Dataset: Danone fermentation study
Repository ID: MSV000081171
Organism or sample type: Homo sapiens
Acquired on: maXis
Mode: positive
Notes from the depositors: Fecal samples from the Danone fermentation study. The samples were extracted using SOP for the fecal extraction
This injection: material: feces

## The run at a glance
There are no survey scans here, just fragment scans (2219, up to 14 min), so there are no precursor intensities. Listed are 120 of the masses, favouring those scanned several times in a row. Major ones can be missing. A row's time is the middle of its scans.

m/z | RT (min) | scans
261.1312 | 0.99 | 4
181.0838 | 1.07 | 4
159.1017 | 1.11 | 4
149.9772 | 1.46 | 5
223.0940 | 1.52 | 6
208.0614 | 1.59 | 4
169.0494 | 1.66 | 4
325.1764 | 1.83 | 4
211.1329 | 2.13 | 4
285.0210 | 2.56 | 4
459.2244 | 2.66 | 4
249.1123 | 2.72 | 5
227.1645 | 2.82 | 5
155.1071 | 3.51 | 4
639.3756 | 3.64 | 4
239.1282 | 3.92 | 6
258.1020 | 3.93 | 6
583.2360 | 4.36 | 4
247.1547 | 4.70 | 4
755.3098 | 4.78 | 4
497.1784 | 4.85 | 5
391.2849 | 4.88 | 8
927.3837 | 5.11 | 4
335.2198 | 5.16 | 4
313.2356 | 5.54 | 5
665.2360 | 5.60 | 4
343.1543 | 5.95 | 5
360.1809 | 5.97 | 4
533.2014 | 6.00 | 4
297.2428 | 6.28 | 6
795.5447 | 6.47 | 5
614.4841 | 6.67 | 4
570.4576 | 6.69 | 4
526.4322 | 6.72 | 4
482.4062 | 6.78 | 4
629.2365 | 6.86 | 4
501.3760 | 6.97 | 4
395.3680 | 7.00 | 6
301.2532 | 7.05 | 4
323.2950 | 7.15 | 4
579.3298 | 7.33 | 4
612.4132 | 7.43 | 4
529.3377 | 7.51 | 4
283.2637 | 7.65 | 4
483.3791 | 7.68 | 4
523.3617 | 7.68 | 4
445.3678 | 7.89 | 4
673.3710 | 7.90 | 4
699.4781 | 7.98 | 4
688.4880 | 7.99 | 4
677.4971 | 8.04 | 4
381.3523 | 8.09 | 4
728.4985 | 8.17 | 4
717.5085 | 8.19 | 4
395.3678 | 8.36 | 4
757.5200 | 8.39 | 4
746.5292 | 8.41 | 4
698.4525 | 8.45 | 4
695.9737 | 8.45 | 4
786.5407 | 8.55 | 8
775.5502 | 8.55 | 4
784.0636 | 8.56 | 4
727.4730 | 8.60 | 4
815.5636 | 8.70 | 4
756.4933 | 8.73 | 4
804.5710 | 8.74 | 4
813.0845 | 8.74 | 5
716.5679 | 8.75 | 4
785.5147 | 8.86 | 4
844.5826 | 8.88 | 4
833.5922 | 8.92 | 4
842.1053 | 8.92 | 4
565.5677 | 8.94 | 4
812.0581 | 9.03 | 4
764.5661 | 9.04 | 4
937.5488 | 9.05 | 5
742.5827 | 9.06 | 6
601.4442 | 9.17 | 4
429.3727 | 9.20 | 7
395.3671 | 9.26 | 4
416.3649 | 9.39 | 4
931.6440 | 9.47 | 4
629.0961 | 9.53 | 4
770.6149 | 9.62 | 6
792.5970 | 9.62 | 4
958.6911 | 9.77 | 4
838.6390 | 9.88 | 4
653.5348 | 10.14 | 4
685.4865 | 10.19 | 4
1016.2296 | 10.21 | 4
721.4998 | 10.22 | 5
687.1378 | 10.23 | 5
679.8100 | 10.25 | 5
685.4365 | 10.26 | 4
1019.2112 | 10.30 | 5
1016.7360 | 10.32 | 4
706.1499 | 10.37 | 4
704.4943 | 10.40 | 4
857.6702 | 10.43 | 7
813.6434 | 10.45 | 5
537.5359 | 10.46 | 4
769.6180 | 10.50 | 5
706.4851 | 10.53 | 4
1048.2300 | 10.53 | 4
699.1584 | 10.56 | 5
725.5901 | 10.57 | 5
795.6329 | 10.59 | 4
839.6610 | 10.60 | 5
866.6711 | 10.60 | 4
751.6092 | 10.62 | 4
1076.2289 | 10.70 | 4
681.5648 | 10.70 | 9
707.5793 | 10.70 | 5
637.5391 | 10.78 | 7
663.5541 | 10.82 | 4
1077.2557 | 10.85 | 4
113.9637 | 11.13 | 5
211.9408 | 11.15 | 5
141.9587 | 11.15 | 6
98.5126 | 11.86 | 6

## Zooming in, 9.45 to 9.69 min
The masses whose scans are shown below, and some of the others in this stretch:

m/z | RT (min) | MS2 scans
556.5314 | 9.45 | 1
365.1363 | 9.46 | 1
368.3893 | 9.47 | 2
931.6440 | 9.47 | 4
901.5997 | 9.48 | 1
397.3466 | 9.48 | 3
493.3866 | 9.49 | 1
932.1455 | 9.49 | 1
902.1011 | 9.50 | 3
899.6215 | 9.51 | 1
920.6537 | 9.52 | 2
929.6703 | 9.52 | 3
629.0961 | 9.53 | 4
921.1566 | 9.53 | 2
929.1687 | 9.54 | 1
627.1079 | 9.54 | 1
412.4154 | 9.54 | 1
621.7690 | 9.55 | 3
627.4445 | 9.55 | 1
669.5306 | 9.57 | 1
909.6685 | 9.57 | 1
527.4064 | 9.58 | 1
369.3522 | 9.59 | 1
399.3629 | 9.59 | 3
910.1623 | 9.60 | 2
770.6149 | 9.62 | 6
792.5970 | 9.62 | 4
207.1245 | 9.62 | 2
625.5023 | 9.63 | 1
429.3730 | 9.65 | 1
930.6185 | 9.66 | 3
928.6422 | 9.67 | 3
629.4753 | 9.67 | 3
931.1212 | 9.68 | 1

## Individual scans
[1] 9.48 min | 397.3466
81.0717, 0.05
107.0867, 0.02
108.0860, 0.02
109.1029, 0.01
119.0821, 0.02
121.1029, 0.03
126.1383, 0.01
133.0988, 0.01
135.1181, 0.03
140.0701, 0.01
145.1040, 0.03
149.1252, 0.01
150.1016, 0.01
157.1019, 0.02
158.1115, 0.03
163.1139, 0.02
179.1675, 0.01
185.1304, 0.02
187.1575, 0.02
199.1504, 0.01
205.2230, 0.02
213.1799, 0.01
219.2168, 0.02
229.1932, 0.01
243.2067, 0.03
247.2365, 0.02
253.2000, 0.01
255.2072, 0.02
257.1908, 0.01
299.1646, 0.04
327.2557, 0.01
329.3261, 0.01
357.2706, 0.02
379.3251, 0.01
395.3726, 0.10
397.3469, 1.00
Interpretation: Tentative composition C28H45O+. This scan alone may not settle the call.

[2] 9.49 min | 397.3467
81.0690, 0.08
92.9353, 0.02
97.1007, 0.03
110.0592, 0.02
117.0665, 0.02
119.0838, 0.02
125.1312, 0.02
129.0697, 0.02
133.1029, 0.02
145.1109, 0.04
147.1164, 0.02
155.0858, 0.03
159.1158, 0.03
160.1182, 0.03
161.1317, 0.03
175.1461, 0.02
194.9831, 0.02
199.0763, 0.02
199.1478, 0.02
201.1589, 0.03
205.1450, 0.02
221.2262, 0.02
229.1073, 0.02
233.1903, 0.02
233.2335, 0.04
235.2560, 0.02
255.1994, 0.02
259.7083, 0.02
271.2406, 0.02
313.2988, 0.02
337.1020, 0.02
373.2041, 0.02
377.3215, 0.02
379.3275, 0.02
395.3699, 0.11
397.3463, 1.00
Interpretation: Tentative composition C28H45O+.

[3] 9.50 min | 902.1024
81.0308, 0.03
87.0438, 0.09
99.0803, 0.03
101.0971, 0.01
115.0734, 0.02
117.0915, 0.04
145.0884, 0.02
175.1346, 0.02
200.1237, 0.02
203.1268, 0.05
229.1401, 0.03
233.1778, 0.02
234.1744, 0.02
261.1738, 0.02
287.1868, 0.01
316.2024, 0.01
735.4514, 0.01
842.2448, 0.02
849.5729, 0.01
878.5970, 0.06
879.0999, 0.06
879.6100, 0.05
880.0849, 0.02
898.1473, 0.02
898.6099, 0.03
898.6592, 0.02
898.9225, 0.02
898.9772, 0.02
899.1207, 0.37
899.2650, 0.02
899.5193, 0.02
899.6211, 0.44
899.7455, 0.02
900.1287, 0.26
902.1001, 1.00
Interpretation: By mass alone: 117.0915 C6H13O2+, 87.0438 C4H7O2+.

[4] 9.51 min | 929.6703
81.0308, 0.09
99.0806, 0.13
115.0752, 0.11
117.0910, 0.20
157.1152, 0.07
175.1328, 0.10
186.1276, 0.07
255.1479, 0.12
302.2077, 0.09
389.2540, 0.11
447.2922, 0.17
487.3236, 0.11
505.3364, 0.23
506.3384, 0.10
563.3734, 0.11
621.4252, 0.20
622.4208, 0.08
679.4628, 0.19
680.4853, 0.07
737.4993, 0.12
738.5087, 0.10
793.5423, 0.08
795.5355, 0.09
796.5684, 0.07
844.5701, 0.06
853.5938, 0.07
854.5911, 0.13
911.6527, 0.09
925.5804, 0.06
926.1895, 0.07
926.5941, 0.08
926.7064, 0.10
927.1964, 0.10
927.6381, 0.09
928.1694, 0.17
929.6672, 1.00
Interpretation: By mass alone: 117.0910 C6H13O2+, 99.0806 C6H11O+.

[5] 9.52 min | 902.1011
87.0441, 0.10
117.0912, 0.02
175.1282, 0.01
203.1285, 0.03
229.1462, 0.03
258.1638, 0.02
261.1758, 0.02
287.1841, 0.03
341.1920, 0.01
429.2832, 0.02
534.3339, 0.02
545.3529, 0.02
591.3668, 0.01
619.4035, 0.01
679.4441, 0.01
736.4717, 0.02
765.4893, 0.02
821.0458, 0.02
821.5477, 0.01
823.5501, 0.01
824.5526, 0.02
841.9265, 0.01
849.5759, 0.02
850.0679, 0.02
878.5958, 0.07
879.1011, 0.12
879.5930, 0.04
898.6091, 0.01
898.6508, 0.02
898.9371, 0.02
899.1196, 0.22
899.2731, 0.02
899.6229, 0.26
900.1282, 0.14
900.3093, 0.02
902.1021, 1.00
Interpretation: By mass alone: 117.0912 C6H13O2+, 87.0441 C4H7O2+.

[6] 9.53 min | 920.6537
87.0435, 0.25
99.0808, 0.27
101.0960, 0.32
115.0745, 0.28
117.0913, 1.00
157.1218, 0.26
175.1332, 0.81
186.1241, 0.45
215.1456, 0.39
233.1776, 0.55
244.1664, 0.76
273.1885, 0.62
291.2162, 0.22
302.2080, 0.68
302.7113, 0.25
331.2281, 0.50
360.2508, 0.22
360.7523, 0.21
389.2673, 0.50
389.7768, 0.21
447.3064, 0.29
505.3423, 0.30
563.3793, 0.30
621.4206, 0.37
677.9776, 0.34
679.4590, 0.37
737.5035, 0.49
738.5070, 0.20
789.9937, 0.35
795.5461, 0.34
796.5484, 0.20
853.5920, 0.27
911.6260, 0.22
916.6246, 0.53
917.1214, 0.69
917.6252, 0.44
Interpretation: By mass alone: 117.0913 C6H13O2+, 99.0808 C6H11O+, 87.0435 C4H7O2+.

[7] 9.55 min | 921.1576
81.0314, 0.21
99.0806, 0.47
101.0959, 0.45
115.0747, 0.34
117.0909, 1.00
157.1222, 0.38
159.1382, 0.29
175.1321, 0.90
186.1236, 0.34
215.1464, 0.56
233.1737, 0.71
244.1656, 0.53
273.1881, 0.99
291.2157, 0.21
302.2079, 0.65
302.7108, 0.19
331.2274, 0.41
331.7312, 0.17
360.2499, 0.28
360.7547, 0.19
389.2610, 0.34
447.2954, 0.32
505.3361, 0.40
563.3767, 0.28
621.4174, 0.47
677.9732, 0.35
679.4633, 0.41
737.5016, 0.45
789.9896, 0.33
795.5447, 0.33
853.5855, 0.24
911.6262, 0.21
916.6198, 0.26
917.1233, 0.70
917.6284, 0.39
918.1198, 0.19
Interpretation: By mass alone: 159.1382 C9H19O2+, 157.1222 C9H17O2+, 99.0806 C6H11O+.

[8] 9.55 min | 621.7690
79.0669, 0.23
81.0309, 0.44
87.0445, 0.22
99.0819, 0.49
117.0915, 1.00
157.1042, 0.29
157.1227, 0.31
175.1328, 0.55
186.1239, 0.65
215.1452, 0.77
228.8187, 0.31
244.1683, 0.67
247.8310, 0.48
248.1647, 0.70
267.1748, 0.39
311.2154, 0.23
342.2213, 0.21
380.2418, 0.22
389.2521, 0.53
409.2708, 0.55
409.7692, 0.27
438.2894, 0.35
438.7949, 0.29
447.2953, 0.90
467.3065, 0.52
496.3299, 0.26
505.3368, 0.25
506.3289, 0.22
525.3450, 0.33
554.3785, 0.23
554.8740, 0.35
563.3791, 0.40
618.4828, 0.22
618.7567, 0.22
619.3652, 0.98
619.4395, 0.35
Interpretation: By mass alone: 157.1227 C9H17O2+, 117.0915 C6H13O2+, 87.0445 C4H7O2+.

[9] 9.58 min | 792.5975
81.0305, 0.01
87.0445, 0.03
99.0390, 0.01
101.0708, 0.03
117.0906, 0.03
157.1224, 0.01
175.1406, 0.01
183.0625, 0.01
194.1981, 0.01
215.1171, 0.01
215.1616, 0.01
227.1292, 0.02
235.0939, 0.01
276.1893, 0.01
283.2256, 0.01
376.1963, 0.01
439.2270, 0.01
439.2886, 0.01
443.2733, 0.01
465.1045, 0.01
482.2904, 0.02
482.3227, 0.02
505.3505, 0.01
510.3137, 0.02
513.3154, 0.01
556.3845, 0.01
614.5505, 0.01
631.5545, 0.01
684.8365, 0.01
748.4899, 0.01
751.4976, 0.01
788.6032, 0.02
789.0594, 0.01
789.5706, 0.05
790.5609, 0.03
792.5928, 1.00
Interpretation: Tentative composition C44H83NNaO9+. Another ion of the same compound would help confirm this.

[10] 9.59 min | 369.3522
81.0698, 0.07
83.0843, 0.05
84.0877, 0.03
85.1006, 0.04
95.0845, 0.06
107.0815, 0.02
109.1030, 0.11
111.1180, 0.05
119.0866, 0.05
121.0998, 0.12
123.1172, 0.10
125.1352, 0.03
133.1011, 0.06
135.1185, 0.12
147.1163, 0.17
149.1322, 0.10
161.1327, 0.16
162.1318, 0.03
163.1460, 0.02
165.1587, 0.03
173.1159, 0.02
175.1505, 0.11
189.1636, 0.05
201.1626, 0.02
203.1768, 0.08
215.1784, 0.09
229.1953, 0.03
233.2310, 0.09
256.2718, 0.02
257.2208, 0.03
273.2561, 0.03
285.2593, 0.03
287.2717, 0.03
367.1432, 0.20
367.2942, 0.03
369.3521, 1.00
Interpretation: The ion is C27H45+. This scan alone may not settle the call.

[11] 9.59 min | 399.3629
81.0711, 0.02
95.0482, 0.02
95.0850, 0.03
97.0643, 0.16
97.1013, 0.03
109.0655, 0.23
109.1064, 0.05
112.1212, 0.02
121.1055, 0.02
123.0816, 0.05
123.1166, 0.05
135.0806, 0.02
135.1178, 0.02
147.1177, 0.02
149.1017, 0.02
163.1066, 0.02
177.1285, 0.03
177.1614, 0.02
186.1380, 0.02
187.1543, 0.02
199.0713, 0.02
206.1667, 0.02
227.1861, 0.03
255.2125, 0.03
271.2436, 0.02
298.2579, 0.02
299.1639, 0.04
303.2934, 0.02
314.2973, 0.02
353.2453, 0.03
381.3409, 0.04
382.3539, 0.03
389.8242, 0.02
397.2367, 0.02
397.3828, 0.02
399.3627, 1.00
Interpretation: Tentative composition C28H47O+. Class: Steroids and steroid derivatives.
Structure candidates for C28H46O [M+H]+, most likely first: CCC(C)CCCC(C)C1CCC2C3CCC4=CC(=O)CCC4(C)C3CCC12C (0.21); campest-4-en-3-one, CC(C)C(C)CCC(C)C1CCC2C3CCC4=CC(=O)CCC4(C)C3CCC12C (0.12); CC(C)CCCC(C)C1CCC2C3C(C)CC4=CC(=O)CCC4(C)C3CCC12C (0.04); CCC(CCCC(C)C)C1CCC2C3CCC4=CC(=O)CCC4(C)C3CCC12C (0.03); not listed (0.60)
Peak assignments: 95.0482 = C6H7O+; 95.0850 = C7H11+; 97.0643 = C6H9O+; 97.1013 = C7H13+; 109.0655 = C7H9O+; 123.1166 = C9H15+; 135.0806 = C9H11O+; 399.3627 = C28H47O+ (precursor)

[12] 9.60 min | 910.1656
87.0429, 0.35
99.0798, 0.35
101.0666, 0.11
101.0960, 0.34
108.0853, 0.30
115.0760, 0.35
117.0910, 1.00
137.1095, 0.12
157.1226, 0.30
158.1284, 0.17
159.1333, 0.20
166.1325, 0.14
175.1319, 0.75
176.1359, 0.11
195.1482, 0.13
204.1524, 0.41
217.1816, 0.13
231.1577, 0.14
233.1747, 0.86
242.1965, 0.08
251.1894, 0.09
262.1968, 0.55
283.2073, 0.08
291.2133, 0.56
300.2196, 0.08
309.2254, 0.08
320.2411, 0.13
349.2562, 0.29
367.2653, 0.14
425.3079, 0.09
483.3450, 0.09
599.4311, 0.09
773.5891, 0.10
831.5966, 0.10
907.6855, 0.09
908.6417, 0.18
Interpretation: By mass alone: 158.1284 C7H16N3O+, 157.1226 C9H17O2+, 117.0910 C6H13O2+, 115.0760 C6H11O2+.

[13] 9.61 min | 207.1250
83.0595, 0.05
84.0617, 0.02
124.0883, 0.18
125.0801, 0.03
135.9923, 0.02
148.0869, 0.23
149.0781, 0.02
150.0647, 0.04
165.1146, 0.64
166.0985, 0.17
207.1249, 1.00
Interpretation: Ion C10H15N4O+, likely [M+H]+ of C10H14N4O; structure open.

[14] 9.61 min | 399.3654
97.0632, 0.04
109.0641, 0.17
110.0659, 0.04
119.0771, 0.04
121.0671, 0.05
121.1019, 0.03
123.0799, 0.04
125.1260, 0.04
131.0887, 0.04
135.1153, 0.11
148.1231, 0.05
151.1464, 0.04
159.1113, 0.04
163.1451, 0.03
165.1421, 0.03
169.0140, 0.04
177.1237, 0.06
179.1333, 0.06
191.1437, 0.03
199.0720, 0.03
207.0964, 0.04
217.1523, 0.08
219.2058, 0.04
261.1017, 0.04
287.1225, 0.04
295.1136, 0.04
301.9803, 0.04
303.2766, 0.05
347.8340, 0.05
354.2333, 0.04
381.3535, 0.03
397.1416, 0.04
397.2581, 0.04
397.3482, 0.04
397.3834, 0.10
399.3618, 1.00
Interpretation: Mass differences fit H2O to 381.3535. By mass alone: 121.1019 C9H13+.

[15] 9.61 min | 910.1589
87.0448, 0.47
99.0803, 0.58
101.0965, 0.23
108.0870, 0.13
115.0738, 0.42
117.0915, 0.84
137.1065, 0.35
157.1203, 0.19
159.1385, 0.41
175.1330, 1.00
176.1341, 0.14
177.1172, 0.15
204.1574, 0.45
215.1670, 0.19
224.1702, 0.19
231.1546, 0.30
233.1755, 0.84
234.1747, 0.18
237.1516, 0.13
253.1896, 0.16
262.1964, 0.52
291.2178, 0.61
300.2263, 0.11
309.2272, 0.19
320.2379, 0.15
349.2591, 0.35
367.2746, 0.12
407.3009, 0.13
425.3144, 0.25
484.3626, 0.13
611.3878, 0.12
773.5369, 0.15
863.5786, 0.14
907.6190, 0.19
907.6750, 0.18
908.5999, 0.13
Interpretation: By mass alone: 159.1385 C9H19O2+, 137.1065 C8H13N2+, 117.0915 C6H13O2+, 101.0965 C6H13O+, 87.0448 C4H7O2+.

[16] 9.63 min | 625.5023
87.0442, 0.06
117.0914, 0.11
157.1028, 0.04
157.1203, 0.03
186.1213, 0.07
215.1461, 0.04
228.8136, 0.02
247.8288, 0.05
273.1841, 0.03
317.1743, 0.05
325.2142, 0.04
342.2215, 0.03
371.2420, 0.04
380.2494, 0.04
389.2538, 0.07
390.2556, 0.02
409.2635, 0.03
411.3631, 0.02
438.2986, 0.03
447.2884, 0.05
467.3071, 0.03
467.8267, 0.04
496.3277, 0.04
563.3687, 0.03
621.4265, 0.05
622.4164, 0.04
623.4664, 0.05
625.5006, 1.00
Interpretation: By mass alone: 117.0914 C6H13O2+, 87.0442 C4H7O2+.

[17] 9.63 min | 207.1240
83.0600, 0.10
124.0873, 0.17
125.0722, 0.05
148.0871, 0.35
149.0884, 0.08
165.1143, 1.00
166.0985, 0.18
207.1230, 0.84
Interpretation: Ion C10H15N4O+, likely [M+H]+ of C10H14N4O; structure open.

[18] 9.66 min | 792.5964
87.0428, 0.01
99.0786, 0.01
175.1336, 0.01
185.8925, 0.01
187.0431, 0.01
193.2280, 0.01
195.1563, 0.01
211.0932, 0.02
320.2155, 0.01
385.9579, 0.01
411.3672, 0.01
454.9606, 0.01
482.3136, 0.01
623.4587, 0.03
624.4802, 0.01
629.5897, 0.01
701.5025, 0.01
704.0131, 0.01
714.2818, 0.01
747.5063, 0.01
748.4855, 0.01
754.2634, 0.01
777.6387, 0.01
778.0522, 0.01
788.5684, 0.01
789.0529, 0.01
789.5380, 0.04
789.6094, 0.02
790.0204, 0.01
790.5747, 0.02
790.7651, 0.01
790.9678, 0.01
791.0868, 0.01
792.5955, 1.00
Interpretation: Tentative composition C44H83NNaO9+. Another ion of the same compound would help confirm this.

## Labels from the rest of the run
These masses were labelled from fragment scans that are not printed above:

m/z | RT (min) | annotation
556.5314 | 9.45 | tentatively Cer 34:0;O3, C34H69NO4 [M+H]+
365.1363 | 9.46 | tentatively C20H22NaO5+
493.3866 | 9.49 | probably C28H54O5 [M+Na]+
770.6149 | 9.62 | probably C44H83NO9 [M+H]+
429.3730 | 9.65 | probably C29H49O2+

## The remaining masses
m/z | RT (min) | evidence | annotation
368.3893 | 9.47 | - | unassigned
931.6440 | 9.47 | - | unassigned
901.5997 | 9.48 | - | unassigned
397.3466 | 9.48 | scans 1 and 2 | tentatively C28H45O+
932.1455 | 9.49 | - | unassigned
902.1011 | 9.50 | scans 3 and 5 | unassigned
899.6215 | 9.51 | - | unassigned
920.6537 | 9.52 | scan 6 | unassigned
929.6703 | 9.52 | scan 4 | unassigned
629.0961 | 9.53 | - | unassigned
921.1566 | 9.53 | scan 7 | unassigned
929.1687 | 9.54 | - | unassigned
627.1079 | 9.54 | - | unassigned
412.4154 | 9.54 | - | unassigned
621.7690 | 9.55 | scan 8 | unassigned
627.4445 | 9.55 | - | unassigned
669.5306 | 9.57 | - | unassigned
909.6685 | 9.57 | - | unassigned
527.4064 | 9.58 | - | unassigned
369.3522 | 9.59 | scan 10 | probably C27H45+
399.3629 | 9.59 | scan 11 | tentatively C28H47O+
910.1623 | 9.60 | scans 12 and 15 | unassigned
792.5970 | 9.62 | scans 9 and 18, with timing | probably [M+Na]+ of the molecule that gives 770.6149 (C44H83NO9)
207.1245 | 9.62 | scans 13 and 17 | probably C10H14N4O [M+H]+
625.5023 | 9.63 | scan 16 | unassigned
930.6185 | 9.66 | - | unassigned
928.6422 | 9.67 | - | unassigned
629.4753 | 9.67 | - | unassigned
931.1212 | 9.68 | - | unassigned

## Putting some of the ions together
- At 9.62 min, 2 masses probably come from one molecule, C44H83NO9: 770.6149 [M+H]+ and 792.5970 [M+Na]+.